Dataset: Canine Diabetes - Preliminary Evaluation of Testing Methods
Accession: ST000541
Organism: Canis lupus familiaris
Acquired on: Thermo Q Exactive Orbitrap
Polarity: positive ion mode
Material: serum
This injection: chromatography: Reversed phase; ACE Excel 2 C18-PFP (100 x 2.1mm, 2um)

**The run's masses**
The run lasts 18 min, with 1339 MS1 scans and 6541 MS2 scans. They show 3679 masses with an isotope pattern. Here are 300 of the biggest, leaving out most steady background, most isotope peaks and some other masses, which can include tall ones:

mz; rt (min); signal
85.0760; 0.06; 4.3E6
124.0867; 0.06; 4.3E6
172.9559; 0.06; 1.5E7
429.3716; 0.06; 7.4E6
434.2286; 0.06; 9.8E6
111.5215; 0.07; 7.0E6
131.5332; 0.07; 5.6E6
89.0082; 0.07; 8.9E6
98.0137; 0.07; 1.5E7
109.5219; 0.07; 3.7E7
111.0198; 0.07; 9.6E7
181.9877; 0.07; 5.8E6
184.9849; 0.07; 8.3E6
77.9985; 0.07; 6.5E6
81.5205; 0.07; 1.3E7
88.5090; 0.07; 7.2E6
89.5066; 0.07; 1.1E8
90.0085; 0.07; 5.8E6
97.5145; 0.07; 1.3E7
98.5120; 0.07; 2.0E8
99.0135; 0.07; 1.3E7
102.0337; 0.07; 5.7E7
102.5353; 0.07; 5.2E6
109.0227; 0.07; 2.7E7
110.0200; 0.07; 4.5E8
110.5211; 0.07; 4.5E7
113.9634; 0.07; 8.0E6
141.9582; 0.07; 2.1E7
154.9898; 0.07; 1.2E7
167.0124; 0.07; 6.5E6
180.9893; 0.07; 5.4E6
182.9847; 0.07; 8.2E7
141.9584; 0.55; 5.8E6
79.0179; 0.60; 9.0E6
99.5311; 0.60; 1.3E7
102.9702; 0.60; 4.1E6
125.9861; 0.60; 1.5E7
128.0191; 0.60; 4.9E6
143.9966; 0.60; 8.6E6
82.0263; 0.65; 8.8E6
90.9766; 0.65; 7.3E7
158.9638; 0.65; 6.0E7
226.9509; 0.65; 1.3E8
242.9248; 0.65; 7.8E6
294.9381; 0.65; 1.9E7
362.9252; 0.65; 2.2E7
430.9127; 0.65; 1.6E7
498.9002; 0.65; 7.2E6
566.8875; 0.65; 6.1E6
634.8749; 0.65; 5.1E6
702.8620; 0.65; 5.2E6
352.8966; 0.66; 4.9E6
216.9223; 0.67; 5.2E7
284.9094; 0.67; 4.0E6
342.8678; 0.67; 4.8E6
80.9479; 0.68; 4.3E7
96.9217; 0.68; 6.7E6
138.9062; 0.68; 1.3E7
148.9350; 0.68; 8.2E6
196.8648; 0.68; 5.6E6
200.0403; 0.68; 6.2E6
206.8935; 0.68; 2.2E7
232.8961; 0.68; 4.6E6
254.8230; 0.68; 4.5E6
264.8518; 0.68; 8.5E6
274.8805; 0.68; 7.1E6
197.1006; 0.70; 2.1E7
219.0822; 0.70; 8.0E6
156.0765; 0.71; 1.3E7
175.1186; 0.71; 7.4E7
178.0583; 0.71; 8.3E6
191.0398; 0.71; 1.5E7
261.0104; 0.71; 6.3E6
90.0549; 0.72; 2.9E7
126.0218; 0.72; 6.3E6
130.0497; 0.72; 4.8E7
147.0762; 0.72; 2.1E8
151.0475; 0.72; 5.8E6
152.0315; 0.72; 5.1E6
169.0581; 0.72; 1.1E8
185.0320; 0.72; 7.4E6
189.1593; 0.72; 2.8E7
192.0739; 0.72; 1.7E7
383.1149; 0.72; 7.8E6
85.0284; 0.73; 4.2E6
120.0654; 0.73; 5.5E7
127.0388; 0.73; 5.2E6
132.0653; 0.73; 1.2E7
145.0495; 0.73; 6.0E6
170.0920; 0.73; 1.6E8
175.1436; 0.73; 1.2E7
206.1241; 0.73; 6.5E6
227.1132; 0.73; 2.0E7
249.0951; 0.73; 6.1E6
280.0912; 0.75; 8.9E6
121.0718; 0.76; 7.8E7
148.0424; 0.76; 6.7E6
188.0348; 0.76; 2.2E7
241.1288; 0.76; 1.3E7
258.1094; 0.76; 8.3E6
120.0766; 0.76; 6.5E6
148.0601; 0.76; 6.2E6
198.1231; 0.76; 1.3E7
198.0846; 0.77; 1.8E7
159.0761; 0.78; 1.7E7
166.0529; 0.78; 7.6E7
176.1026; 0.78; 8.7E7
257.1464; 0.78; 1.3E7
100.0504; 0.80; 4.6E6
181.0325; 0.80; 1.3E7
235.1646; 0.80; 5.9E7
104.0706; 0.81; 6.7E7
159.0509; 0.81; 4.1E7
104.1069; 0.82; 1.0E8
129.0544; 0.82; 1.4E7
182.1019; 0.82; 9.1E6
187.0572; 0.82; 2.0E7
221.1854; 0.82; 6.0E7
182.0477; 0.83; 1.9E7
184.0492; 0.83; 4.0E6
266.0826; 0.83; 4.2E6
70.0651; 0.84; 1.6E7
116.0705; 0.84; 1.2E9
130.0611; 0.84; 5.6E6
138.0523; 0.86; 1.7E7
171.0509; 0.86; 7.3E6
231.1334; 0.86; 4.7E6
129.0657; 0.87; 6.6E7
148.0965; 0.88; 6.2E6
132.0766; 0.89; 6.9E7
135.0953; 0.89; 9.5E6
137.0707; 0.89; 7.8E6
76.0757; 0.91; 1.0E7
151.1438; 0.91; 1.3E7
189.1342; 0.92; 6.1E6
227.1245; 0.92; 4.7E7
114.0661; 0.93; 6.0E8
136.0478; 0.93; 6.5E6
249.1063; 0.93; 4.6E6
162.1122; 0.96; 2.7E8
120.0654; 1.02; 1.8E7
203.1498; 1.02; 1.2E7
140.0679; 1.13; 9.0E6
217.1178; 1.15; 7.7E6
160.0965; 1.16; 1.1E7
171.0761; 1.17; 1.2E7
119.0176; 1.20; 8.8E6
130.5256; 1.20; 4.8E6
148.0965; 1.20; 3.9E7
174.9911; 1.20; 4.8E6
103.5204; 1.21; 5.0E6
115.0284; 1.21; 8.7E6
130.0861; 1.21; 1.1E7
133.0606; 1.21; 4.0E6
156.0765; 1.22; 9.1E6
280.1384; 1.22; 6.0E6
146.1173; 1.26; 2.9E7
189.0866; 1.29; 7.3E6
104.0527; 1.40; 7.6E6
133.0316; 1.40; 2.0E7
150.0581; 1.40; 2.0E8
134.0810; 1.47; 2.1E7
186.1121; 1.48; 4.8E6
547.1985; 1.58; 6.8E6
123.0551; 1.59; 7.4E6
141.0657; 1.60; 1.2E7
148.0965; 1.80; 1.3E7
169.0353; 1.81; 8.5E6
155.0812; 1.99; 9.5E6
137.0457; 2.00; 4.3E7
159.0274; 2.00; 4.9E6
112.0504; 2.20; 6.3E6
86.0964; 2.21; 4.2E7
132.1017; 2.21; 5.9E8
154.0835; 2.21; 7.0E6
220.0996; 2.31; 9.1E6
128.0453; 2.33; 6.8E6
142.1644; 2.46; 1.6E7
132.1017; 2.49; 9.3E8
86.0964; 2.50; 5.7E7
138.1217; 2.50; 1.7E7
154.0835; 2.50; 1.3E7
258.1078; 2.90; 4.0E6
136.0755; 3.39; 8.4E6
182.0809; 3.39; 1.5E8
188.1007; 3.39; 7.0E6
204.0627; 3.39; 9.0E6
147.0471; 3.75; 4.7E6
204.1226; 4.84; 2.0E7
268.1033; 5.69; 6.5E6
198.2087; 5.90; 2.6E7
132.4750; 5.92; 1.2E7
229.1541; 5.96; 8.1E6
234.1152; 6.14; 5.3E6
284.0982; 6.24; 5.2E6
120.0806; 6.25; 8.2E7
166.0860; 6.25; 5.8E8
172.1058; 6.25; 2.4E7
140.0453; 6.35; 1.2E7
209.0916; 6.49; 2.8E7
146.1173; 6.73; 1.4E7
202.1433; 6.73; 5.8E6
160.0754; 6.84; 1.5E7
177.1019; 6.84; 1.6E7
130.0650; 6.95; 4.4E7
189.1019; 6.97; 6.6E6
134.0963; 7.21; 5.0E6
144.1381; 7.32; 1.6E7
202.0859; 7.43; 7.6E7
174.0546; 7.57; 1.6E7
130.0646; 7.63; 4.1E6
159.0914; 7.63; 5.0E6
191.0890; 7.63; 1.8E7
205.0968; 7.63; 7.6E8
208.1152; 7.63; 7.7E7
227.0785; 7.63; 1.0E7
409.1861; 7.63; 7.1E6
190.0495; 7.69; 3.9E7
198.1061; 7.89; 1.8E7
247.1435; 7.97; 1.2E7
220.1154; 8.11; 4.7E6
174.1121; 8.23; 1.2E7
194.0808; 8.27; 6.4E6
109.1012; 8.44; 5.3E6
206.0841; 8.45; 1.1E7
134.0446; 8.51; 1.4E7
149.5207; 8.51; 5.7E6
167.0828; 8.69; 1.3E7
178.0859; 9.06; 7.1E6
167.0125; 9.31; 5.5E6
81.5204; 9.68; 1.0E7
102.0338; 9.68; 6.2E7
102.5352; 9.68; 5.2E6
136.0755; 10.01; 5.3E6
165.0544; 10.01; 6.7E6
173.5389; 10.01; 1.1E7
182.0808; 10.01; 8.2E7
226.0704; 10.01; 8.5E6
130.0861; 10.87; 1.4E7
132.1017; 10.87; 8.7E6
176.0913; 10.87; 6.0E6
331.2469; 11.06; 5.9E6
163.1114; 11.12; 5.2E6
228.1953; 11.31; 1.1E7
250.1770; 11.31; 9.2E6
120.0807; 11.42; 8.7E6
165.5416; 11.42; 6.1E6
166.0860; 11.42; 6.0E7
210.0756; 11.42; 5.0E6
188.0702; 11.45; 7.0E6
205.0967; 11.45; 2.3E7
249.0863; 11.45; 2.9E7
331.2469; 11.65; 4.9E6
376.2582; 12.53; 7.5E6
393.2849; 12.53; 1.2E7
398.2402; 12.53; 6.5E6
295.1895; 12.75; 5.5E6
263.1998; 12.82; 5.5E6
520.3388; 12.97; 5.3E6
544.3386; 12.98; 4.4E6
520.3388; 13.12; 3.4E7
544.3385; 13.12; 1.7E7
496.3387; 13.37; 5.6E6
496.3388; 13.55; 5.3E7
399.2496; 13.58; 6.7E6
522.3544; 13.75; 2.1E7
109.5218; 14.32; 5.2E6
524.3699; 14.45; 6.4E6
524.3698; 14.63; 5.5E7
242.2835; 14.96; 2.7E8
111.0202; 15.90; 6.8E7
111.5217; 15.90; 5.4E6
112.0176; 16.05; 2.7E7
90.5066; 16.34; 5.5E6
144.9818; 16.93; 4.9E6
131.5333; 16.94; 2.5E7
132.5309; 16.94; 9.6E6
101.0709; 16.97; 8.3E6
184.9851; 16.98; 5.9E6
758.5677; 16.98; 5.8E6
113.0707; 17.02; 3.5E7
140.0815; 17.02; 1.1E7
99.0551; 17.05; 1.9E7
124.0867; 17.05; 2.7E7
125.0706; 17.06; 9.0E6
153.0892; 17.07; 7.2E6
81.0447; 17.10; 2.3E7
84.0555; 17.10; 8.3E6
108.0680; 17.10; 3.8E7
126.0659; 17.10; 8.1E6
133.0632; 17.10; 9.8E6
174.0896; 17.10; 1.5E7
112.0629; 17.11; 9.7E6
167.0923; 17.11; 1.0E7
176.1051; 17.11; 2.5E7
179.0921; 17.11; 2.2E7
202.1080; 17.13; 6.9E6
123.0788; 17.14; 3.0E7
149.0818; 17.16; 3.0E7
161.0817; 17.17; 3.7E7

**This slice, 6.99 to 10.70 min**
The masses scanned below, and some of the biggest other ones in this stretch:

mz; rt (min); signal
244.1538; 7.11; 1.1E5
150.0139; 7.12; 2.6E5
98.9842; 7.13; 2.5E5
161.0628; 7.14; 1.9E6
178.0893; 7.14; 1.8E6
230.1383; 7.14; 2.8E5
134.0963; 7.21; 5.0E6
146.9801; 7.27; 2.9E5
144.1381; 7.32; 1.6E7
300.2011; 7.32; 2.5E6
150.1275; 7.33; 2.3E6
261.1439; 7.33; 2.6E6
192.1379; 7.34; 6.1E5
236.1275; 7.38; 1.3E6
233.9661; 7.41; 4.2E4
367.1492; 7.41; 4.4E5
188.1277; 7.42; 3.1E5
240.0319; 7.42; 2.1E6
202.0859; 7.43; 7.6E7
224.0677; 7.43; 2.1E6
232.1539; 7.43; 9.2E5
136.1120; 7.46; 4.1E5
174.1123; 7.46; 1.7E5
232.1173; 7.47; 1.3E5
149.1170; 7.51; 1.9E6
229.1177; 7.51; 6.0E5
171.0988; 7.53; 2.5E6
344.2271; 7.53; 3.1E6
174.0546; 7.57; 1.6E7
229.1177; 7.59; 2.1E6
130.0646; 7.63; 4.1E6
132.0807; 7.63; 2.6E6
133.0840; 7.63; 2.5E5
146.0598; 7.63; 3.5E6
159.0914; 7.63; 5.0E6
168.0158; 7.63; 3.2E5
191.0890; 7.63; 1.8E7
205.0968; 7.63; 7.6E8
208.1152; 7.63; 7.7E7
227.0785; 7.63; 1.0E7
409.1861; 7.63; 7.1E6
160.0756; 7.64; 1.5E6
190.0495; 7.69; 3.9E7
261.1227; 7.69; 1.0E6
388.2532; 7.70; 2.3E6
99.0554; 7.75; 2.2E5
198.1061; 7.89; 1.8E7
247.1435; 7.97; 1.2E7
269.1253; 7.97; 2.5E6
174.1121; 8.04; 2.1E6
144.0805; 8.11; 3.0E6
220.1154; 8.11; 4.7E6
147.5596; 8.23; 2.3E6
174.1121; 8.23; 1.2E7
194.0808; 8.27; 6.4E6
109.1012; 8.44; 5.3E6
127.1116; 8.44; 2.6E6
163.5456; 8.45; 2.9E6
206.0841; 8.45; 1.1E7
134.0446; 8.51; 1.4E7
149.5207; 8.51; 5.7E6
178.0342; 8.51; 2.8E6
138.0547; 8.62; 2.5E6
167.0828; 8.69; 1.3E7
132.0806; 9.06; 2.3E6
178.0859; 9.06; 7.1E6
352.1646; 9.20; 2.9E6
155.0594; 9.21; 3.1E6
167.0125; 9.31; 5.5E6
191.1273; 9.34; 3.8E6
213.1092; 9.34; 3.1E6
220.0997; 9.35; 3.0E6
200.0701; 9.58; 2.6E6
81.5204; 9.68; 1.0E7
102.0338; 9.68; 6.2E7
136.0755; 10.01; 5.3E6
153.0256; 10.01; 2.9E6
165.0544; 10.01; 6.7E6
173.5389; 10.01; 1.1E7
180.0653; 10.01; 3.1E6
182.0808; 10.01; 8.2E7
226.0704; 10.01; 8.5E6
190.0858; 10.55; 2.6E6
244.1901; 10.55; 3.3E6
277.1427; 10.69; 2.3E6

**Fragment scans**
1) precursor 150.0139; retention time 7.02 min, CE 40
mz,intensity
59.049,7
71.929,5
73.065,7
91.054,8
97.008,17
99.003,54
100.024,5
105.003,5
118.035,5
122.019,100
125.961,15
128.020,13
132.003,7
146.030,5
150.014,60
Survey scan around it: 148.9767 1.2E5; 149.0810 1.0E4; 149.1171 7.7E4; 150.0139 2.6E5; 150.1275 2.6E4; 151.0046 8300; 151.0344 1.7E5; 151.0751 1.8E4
Precursor loses CO to 122.019. Formula: undetermined. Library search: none.

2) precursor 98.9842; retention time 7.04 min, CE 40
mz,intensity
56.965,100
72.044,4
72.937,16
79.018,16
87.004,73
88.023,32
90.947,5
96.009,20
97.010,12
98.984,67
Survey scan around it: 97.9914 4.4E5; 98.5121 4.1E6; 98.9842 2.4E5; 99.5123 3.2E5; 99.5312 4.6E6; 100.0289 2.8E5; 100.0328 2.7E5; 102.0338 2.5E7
Ion formula probably C2H4KO2+. Some main peaks are unassigned, so the spectrum may be mixed. The spectrum may be mixed.

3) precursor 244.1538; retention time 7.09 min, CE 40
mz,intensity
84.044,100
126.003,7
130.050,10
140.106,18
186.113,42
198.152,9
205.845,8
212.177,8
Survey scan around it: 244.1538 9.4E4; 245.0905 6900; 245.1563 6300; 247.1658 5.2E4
Assigned ions: 186.113 C9H16NO3+, 84.044 C4H6NO+. The ion is C12H22NO4+. (p = 0.99)

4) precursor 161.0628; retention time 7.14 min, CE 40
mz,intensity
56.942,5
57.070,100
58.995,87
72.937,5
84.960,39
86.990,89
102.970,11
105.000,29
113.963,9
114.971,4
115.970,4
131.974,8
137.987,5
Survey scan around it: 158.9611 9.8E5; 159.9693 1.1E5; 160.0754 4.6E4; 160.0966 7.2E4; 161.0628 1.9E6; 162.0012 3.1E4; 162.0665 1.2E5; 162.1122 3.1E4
The ion is C7H13O2S+. Another ion of the same compound would help confirm this. (p = 0.97)

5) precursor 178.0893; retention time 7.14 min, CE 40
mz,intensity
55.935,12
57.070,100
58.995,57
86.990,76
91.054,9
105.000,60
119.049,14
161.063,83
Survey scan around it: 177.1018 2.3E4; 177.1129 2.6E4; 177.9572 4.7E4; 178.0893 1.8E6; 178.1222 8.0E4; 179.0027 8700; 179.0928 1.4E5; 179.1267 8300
Fragment formulas: 161.063 C7H13O2S+, 105.000 C3H5O2S+, 86.990 C3H3OS+, 57.070 C4H9+. The ion is C7H16NO2S+. (p = 0.99)

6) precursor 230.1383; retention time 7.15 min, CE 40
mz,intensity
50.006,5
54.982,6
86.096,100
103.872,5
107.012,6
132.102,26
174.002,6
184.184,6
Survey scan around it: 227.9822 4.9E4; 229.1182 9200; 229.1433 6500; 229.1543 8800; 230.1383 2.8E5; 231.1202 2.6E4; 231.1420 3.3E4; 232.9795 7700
Fragment formulas: 132.102 C6H14NO2+, 86.096 C5H12N+. The ion is C11H20NO4+. (p = 0.95) Likely class: Carboxylic acids and derivatives.

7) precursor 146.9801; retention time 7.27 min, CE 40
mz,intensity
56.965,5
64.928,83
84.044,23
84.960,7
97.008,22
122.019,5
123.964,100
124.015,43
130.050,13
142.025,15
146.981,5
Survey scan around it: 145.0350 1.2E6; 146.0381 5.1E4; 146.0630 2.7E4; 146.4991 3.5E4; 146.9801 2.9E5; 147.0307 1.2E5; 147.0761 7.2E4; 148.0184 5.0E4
Formula: undetermined. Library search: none.

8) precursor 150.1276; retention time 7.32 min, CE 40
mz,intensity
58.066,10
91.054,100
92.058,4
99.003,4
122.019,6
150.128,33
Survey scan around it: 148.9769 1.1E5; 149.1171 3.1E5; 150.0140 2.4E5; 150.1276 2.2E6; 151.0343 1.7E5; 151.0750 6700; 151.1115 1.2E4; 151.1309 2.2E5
Assigned ions: 91.054 C7H7+, 58.066 C3H8N+. The ion is C10H16N+. (p = 1.00). Likely class: Benzene and substituted derivatives.
Candidates, with the chance of each: 36% Benzyltrimethylammonium, C[N+](C)(C)Cc1ccccc1 as [M]+ | 6% Methamphetamine, CNC(C)Cc1ccccc1 as [M+H]+ | 58% other

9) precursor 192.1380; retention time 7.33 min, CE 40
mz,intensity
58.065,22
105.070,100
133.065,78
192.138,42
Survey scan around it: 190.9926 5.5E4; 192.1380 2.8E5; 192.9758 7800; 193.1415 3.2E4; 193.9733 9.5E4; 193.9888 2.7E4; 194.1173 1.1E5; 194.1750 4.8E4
Assigned product ions: 133.065 C9H9O+, 105.070 C8H9+, 58.065 C3H8N+. The ion is C12H18NO+. (p = 0.91)

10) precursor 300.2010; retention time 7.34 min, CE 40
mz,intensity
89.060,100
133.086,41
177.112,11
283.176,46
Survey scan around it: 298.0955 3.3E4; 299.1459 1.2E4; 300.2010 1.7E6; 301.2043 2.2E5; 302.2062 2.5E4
Assigned product ions: 283.176 C12H27O7+, 133.086 C6H13O3+, 89.060 C4H9O2+. Hexaethylene glycol, OCCOCCOCCOCCOCCOCCO; C12H26O7, [M+NH4]+. No standard was run. (p = 0.94). Likely class: Organooxygen compounds.
Candidates for C12H26O7 [M+NH4]+, with the chance of each: 94% Hexaethylene glycol, OCCOCCOCCOCCOCCOCCO | 6% other

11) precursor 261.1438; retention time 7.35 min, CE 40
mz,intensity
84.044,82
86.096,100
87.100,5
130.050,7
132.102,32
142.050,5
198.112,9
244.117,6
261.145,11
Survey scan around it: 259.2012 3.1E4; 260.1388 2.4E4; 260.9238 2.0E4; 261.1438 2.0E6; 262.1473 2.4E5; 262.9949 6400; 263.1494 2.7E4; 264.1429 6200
The precursor loses C5H7NO3 (pyroglutamic acid) to 132.102. Marker ions: 86.096 leucine/isoleucine immonium. C11H20N2O5, seen as [M+H]+. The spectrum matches gamma-Glutamylleucine, N(C(=O)CCC(N)C(=O)O)C(CC(C)C)C(=O)O (MSI level 2). Stereochemistry is not determined. (Carboxylic acids and derivatives)

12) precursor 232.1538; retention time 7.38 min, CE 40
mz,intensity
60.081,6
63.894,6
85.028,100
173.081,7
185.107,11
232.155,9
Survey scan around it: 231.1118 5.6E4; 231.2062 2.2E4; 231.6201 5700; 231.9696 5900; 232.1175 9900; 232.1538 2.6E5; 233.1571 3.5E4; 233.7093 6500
Fragments: 173.081 C8H13O4+, 85.028 C4H5O2+, 60.081 C3H10N+. acylcarnitine; CAR 4:0; C11H21NO4; [M+H]+.

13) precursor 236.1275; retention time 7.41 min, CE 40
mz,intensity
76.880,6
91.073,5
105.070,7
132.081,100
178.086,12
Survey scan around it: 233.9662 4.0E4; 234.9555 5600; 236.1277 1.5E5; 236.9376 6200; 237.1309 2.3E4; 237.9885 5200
Fragment formulas: 178.086 C10H12NO2+, 132.081 C9H10N+, 105.070 C8H9+. The ion is C13H18NO3+. (p = 0.96).
Candidates for C13H17NO3 [M+H]+, with the chance of each: 7% 2-methoxyethyl 1,2,3,4-tetrahydroisoquinoline-1-carboxylate, COCCOC(=O)C1NCCc2ccccc21 | 3% 4-(1,2,3,4-tetrahydroisoquinolin-1-yloxy)butanoic acid, O=C(O)CCCOC1NCCc2ccccc21 | 90% other

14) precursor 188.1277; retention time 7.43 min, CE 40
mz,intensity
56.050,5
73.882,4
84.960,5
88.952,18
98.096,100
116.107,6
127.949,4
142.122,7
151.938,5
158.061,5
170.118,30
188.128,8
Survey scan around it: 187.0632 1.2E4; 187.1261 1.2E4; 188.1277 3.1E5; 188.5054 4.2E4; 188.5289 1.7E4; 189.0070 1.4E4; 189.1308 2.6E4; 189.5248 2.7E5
Peaks explained: 170.118 C9H16NO2+, 98.096 C6H12N+. The ion is C9H18NO3+. (p = 1.00)

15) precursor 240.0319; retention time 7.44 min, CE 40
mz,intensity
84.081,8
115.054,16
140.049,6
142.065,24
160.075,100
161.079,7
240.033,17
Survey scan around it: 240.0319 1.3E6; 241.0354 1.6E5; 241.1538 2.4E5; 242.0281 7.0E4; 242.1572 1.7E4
Assigned product ions: 160.075 C10H10NO+, 142.065 C10H8N+, 140.049 C10H6N+, 115.054 C9H7+. Likely formula C10H9NO4S ([M+H]+, ion C10H10NO4S+). (p = 0.99).
Candidates for C10H9NO4S [M+H]+, with the chance of each: 9% Cc1cc(OS(=O)(=O)O)nc2ccccc12 (in silico) | 4% quinolin-2-ylmethyl hydrogen sulfate, O=S(=O)(O)OCc1ccc2ccccc2n1 (in silico) | 87% other

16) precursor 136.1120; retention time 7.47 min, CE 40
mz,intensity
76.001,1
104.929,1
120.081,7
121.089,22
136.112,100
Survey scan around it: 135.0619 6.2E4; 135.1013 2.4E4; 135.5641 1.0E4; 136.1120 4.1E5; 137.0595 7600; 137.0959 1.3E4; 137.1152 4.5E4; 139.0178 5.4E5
The ion is C9H14N+. (p = 1.00)

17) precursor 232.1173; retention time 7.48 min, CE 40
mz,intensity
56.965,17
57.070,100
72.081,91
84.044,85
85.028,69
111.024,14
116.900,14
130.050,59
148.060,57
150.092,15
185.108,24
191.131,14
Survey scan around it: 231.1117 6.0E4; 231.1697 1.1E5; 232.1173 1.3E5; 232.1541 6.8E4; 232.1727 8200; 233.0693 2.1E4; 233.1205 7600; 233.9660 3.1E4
Fragments: 84.044 C4H6NO+, 72.081 C4H10N+, 57.070 C4H9+. Likely formula C10H17NO5 ([M+H]+, ion C10H18NO5+). (p = 0.98). Likely class: Carboxylic acids and derivatives.
Candidates for C10H17NO5 [M+H]+, with the chance of each: 19% CC(C)CC(=O)NC(CCC(=O)O)C(=O)O | 8% 2-(2-methylbutanoylamino)pentanedioic acid, CCC(C)C(=O)NC(CCC(=O)O)C(=O)O | 5% Glu-C5:0, CCCCC(=O)NC(CCC(=O)O)C(=O)O (in silico) | 68% other

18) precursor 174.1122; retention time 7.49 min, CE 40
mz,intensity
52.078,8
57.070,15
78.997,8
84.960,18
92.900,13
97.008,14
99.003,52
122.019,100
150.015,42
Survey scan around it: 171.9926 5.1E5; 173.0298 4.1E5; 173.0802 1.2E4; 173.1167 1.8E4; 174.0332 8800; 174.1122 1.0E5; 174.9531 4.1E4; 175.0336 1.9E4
Ion formula probably C8H16NO3+. Some main peaks are unassigned, so the spectrum may be mixed.

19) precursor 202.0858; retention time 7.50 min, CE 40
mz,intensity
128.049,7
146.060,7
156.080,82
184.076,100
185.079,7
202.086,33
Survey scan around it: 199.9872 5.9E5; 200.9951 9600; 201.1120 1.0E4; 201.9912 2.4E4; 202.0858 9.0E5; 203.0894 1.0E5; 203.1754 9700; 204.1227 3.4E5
Assigned ions: 184.076 C12H10NO+, 156.080 C11H10N+, 146.060 C9H8NO+, 128.049 C9H6N+. Ion C12H12NO2+; neutral C12H11NO2, RDBE 8; structure open.

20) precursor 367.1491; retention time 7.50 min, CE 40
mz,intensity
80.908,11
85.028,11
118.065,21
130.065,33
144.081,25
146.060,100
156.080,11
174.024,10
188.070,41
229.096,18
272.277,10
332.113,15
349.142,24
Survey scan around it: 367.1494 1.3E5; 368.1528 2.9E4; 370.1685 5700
Precursor loses H2O + NH3 to 332.113. Peaks explained: 188.070 C11H10NO2+, 146.060 C9H8NO+, 144.081 C10H10N+, 130.065 C9H8N+. Likely 1-beta-D-Glucopyranosyl-L-tryptophan, NC(Cc1cn(C2OC(CO)C(O)C(O)C2O)c2ccccc12)C(=O)O or a close isomer (C17H22N2O7, [M+H]+). (p = 0.80). Likely class: Nucleoside and nucleotide analogues.
Candidates for C17H22N2O7 [M+H]+, with the chance of each: 32% 1-beta-D-Glucopyranosyl-L-tryptophan, NC(Cc1cn(C2OC(CO)C(O)C(O)C2O)c2ccccc12)C(=O)O | 25% Tryptophan 2-C-mannoside, NC(Cc1c(C2OC(CO)C(O)C(O)C2O)[nH]c2ccccc12)C(=O)O | 5% NC(Cc1c[nH]c2ccccc12)C(=O)OC1C(O)OC(CO)C(O)C1O | 3% O=C(O)C(Cc1c[nH]c2ccccc12)NC1OC(CO)C(O)C(O)C1O | 35% other

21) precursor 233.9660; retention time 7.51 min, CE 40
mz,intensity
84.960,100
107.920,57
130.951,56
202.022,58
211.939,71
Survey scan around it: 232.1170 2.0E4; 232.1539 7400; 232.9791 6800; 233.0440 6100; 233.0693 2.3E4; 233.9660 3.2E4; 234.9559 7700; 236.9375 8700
Reads as inorganic or metal-containing ion. (p = 0.65)

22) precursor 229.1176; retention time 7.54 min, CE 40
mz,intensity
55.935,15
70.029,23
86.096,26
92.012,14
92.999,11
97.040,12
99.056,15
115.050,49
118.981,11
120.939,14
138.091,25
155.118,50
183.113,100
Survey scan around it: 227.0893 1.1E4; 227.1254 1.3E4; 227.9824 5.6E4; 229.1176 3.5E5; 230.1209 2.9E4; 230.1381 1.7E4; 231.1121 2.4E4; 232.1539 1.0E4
Fragment formulas: 183.113 C9H15N2O2+, 155.118 C8H15N2O+, 115.050 C4H7N2O2+. Likely formula C10H16N2O4 ([M+H]+, ion C10H17N2O4+). (p = 0.78) Likely class: Carboxylic acids and derivatives.

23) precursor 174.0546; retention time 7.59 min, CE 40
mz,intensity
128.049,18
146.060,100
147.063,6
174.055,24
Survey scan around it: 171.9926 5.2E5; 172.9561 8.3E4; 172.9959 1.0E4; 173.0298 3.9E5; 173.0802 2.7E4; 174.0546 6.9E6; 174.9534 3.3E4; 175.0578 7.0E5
Assigned ions: 146.060 C9H8NO+, 128.049 C9H6N+. Likely formula C10H7NO2 ([M+H]+, ion C10H8NO2+). (p = 0.99).
Candidates for C10H7NO2 [M+H]+, with the chance of each: 47% 2-quinolinecarboxylic acid, O=C(O)c1ccc2ccccc2n1 | 53% other

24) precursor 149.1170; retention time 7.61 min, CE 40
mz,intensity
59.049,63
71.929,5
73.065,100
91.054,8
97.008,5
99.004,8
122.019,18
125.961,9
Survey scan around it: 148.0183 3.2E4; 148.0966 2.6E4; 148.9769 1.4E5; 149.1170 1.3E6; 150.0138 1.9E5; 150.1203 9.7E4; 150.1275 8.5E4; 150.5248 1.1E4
Peaks explained: 73.065 C4H9O+, 59.049 C3H7O+. Likely formula C7H16O3 ([M+H]+, ion C7H17O3+). (p = 0.80) Likely class: Organooxygen compounds.

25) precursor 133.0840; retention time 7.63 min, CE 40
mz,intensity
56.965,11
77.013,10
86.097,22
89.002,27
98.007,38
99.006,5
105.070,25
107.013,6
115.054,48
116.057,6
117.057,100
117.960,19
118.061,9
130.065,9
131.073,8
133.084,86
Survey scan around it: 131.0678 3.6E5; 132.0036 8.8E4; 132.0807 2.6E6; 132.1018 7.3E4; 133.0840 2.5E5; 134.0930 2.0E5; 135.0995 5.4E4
The ion is C9H10N+. What was isolated is the M+1 isotope of that ion. (p = 0.92)

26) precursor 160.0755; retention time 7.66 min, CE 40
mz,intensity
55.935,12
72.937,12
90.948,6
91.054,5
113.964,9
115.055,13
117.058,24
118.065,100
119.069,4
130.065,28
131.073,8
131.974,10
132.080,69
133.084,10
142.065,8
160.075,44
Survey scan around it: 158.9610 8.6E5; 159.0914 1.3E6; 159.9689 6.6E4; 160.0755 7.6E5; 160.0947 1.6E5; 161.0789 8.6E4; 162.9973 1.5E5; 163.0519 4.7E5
Fragments: 132.080 C9H10N+, 130.065 C9H8N+, 118.065 C8H8N+, 115.055 C9H7+. The ion is C10H10NO+. (p = 1.00) Likely class: Indoles and derivatives.

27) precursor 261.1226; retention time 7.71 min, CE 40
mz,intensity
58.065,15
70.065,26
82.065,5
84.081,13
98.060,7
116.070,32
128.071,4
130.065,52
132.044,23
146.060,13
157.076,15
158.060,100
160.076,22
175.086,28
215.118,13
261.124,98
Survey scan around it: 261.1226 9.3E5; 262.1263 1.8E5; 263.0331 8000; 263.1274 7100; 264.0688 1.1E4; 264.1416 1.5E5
Fragment formulas: 158.060 C10H8NO+, 130.065 C9H8N+, 116.070 C5H10NO2+. The ion is C14H17N2O3+. (p = 0.91) Likely class: Carboxylic acids and derivatives.

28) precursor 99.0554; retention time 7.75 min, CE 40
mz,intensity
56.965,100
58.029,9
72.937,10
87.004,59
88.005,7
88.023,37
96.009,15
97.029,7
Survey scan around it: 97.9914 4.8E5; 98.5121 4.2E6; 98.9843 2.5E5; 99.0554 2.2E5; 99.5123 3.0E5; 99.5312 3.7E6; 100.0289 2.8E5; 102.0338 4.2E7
Formula: undetermined. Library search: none. The spectrum may be mixed.

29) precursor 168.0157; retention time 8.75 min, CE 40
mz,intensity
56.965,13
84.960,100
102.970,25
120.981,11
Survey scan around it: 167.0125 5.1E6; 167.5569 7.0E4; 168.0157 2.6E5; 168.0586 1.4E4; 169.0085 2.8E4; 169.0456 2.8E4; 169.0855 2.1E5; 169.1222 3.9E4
Reads as inorganic or metal-containing ion. (p = 0.80)

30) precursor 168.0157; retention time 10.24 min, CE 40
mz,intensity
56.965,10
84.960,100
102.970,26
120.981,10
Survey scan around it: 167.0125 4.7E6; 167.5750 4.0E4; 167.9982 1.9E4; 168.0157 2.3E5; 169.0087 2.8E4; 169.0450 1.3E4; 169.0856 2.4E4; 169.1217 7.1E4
Reads as inorganic or metal-containing ion. (p = 0.80)

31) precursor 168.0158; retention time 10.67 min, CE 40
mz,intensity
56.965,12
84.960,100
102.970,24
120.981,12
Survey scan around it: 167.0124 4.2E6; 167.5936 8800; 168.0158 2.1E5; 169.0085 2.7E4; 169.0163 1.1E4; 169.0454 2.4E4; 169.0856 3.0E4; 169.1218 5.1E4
Reads as inorganic or metal-containing ion. (p = 0.80)

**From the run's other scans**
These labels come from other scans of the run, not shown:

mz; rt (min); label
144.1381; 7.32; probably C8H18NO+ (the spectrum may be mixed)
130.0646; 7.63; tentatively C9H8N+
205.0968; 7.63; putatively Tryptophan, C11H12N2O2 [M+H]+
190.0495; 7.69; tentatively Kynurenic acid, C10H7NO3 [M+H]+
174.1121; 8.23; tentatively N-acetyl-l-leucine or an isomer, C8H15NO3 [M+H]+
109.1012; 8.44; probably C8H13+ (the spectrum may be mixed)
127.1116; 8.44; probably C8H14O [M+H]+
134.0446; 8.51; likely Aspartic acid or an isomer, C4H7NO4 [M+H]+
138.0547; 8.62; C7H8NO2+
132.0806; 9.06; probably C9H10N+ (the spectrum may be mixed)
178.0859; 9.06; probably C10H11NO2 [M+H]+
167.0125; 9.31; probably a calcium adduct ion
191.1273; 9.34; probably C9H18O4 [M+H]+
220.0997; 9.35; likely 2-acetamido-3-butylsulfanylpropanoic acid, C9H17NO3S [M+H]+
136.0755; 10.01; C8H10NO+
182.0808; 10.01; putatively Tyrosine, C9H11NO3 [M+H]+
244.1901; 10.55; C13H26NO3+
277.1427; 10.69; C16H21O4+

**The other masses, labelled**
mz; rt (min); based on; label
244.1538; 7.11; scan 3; C12H22NO4+
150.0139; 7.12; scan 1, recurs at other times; unknown (perhaps background, or a peak's tail)
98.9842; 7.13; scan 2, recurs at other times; tentatively C2H4KO2+ (the spectrum may be mixed) (perhaps background, or a peak's tail)
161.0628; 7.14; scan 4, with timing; C7H13O2S+, probably an in-source fragment of the molecule that gives 178.0893 (C7H16NO2S+)
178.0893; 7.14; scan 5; C7H16NO2S+
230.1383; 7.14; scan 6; C11H20NO4+
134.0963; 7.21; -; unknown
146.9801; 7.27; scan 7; unknown
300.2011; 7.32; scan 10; Hexaethylene glycol, C12H26O7 [M+NH4]+, usually a lab contaminant
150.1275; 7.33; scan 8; C10H16N+
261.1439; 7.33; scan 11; putatively gamma-Glutamylleucine or an isomer, C11H20N2O5 [M+H]+
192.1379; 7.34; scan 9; C12H18NO+
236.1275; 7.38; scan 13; C13H18NO3+
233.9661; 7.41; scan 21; probably an inorganic or metal-containing ion
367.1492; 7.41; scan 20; likely 1-beta-D-Glucopyranosyl-L-tryptophan or an isomer, C17H22N2O7 [M+H]+
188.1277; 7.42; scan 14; C9H18NO3+
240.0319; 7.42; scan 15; probably C10H9NO4S [M+H]+
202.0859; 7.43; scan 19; C12H12NO2+
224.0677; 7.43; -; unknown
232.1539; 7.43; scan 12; CAR 4:0, C11H21NO4 [M+H]+
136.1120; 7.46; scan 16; C9H14N+
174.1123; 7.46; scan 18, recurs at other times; tentatively C8H16NO3+ (the spectrum may be mixed) (perhaps background, or a peak's tail)
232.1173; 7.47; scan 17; probably C10H17NO5 [M+H]+
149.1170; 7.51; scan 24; probably C7H16O3 [M+H]+
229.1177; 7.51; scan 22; probably C10H16N2O4 [M+H]+
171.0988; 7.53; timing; probably [M+Na]+ of the molecule that gives 149.1170 (C7H16O3)
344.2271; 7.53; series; probably an ethoxylated polymer, one of a series with steps of C2H4O
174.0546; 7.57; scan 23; probably C10H7NO2 [M+H]+
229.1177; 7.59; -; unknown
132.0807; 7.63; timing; probably an in-source fragment of the molecule that gives 160.0756 (C10H10NO+)
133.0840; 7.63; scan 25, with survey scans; probably an isotope peak of 132.0807
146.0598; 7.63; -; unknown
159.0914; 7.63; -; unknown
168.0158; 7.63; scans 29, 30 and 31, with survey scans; probably an isotope peak of 167.0125
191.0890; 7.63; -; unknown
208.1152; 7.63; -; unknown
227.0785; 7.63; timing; probably [M+Na]+ of the molecule that gives 205.0968 (putatively Tryptophan)
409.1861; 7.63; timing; probably [2M+H]+ of the molecule that gives 205.0968 (putatively Tryptophan)
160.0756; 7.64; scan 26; C10H10NO+
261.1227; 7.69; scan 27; C14H17N2O3+
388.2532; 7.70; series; probably an ethoxylated polymer, one of a series with steps of C2H4O
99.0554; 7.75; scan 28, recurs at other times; unknown (perhaps background, or a peak's tail)
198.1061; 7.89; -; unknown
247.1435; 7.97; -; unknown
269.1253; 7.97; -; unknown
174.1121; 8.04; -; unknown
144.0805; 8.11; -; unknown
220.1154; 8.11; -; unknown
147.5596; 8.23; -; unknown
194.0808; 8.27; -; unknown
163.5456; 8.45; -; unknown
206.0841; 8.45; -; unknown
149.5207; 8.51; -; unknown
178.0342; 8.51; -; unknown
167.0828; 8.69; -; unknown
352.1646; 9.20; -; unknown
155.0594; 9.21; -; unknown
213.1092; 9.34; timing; probably [M+Na]+ of the molecule that gives 191.1273 (C9H18O4)
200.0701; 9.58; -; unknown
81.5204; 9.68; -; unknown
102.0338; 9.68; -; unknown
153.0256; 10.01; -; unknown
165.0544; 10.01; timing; probably [M+H-NH3]+ of the molecule that gives 182.0808 (putatively Tyrosine)
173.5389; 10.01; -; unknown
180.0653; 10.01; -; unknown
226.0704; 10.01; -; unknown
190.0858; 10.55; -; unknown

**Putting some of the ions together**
- At 7.51 min, 2 masses probably come from one molecule, C7H16O3: 149.1170 [M+H]+ and 171.0988 [M+Na]+.
- At 7.63 min, 3 masses probably come from one molecule, putatively Tryptophan (C11H12N2O2): 205.0968 [M+H]+, 227.0785 [M+Na]+ and 409.1861 [2M+H]+.
- At 9.34 min, 2 masses probably come from one molecule, C9H18O4: 191.1273 [M+H]+ and 213.1092 [M+Na]+.
- At 10.01 min, 2 masses probably come from one molecule, putatively Tyrosine (C9H11NO3): 182.0808 [M+H]+ and 165.0544 [M+H-NH3]+.